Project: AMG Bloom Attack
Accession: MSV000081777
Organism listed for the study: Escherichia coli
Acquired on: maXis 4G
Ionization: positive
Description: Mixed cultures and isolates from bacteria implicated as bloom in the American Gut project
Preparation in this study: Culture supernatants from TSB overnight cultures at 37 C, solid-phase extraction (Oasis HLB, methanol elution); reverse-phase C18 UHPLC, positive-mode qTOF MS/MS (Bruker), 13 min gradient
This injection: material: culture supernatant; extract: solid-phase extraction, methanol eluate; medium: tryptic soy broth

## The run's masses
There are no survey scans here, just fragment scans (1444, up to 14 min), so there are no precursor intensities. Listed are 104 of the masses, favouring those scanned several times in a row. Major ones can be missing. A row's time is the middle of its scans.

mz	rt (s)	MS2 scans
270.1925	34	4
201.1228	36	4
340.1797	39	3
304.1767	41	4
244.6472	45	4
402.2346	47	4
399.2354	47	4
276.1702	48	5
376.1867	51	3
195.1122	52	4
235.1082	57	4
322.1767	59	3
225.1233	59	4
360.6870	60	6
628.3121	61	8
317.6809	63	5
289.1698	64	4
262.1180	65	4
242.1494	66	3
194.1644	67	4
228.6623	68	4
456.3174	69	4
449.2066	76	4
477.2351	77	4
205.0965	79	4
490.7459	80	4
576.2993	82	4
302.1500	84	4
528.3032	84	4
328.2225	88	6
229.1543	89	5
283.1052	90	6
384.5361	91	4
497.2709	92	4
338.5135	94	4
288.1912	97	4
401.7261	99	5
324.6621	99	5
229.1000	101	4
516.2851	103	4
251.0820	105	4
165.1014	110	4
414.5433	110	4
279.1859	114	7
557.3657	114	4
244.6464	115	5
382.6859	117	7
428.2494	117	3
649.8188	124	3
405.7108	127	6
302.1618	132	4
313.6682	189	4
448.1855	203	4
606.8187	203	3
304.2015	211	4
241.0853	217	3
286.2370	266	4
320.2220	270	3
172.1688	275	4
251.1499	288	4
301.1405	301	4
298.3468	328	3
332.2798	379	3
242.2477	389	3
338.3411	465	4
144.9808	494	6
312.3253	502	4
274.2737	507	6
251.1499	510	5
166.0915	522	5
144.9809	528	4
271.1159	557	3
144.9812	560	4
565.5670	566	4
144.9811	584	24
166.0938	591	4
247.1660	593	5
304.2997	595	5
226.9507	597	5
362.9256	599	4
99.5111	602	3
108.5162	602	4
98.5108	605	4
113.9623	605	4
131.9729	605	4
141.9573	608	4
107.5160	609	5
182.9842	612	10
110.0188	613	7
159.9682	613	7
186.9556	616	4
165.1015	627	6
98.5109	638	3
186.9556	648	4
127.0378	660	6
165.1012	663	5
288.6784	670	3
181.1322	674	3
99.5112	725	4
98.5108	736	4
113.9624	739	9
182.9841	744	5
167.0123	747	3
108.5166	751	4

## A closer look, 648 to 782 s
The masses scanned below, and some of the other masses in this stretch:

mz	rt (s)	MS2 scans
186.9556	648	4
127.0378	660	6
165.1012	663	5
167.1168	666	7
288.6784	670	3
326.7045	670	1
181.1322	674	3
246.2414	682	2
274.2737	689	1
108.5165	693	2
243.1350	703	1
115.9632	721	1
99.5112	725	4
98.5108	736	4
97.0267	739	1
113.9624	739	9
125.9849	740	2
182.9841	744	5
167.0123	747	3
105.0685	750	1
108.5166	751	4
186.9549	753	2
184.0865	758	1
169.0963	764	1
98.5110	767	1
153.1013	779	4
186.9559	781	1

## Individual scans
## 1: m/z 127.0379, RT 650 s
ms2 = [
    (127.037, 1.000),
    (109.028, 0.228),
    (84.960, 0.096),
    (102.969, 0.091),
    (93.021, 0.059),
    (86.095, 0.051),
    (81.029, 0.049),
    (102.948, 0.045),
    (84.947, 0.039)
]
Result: Losses from the precursor: H2O to 109.028. No formula scored well. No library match.

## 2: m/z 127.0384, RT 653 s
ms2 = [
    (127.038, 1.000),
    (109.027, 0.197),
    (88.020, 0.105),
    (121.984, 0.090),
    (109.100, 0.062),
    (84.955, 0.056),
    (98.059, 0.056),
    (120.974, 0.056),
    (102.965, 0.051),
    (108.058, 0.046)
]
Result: Tentative composition C6H7O3+.

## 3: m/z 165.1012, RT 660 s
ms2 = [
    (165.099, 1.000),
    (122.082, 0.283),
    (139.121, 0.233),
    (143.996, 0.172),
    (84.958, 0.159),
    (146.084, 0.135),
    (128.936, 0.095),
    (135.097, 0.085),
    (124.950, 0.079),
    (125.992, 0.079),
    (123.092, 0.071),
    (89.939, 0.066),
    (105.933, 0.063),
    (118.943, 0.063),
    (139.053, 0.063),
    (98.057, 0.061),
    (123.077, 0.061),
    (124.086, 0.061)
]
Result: Low-mass fragments fit 123.092 C7H11N2+. No formula scored well. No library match.

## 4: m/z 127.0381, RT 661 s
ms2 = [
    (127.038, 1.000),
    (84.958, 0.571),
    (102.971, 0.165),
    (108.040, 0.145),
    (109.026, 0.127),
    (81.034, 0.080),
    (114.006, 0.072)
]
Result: Likely inorganic or metal-containing ion. Estimated probability 0.80.

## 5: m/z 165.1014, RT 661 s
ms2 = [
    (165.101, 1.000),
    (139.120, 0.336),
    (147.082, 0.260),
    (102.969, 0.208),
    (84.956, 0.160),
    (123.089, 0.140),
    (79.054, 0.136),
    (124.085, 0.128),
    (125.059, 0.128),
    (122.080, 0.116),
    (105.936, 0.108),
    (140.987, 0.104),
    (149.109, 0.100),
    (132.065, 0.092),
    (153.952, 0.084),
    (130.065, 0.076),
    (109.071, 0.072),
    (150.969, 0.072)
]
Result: Tentative composition C9H13N2O+. A better scan would help confirm this. Some main peaks are unassigned, so the spectrum may be mixed.

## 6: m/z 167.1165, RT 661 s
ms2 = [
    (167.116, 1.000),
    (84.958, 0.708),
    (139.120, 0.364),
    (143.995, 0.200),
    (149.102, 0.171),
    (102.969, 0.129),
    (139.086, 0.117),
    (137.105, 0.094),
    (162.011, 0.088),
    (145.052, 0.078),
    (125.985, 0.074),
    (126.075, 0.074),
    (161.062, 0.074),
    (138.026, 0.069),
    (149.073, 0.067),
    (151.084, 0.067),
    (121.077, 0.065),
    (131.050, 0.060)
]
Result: Tentative composition C9H15N2O+. A better scan would help confirm this.

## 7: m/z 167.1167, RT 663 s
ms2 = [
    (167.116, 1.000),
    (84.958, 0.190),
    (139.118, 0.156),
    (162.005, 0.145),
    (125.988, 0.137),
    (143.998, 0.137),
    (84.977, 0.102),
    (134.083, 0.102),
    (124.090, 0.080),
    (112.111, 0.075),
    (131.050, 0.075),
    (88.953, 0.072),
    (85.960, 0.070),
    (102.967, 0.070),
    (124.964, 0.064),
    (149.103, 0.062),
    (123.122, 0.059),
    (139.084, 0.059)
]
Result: Tentative composition C9H15N2O+. A better scan would help confirm this.

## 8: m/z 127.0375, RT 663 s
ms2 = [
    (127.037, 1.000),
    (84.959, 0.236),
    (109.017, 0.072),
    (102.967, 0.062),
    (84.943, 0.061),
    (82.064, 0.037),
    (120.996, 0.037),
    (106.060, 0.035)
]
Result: Likely inorganic or metal-containing ion. A better scan would help confirm this. Estimated probability 0.78.

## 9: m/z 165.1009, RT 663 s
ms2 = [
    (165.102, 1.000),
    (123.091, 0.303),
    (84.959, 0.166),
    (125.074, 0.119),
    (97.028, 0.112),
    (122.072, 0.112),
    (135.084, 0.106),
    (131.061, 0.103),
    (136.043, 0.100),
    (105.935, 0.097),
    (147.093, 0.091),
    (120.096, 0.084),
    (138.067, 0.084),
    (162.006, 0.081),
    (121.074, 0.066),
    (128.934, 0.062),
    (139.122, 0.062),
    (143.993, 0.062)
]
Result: Tentative composition C9H13N2O+. A better scan would help confirm this.

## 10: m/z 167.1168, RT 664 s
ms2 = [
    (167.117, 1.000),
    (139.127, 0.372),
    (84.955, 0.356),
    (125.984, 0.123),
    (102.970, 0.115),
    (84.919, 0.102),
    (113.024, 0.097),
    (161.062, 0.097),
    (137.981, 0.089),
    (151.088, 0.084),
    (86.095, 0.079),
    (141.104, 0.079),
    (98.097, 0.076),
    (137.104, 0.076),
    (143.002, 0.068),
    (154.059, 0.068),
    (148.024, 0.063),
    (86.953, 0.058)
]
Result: Tentative composition C9H15N2O+. A better scan would help confirm this.

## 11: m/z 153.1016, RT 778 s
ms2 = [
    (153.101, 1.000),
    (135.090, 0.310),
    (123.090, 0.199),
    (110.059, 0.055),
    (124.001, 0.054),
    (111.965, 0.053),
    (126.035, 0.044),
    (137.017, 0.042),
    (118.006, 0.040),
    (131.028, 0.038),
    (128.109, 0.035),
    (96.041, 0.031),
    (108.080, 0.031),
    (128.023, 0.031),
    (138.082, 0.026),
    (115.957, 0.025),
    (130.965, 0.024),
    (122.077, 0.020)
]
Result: Ion C8H13N2O+, likely [M+H]+ of C8H12N2O; structure open. Estimated probability 0.83.
Possible structures for C8H12N2O [M+H]+ (probability):
- 7% 3-methyl-2,3,3a,4,5,6-hexahydroindazol-7-one, CC1NN=C2C(=O)CCCC21
- 6% (2,5-dimethyl-6-methylidene-1H-pyrazin-3-yl)methanol, C=C1NC(C)=C(CO)N=C1C
- 87% none of these
Peak formulas, by exact mass:
- 153.101 C8H13N2O+ precursor
- 135.090 C8H11N2+ (H2O lost)
- 123.090 C7H11N2+ (CH2O lost)
- 110.059 C6H8NO+ (C2H5N lost)
- 108.080 C7H10N+ (CH3NO lost)

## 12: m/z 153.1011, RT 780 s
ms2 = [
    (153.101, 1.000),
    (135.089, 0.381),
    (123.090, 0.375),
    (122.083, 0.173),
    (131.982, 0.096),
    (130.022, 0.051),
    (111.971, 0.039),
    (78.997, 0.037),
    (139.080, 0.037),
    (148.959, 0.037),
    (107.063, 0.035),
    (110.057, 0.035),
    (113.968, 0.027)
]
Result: Composition C8H13N2O+; not identified further. A better scan would help confirm this.

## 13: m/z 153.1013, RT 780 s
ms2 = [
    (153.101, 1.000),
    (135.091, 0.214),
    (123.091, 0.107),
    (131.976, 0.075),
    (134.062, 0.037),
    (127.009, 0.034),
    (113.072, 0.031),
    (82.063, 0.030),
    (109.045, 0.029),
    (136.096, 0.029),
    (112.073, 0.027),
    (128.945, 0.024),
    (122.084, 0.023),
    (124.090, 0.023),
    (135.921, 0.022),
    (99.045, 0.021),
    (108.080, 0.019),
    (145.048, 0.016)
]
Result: Ion C8H13N2O+, likely [M+H]+ of C8H12N2O; structure open. A better scan would help confirm this. Estimated probability 0.90.
Peak formulas, by exact mass:
- 153.101 C8H13N2O+ precursor
- 135.091 C8H11N2+ (H2O lost)
- 123.091 C7H11N2+ (CH2O lost)
- 113.072 C5H9N2O+ (C3H4 lost)
- 108.080 C7H10N+ (CH3NO lost)
- 82.063 C5H8N+ (C3H5NO lost)

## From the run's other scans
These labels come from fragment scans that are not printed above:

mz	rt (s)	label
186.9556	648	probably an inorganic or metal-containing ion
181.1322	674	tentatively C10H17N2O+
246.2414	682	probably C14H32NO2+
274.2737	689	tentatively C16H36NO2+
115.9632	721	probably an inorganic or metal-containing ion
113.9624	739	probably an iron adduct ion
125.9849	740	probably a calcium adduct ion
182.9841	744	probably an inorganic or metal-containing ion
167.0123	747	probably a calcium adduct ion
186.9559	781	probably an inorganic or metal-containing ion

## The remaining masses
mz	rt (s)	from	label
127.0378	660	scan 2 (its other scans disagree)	tentatively C6H7O3+
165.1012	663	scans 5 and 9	tentatively C9H13N2O+ (the spectrum may be mixed)
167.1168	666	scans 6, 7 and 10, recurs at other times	tentatively C9H15N2O+ (perhaps background, or a peak's tail)
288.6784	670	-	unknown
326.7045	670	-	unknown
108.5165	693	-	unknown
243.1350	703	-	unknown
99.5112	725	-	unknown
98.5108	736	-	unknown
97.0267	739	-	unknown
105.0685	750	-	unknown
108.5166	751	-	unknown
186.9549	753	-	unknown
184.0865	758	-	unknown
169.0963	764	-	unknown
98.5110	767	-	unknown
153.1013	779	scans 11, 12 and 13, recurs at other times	probably C8H12N2O [M+H]+ (perhaps background, or a peak's tail)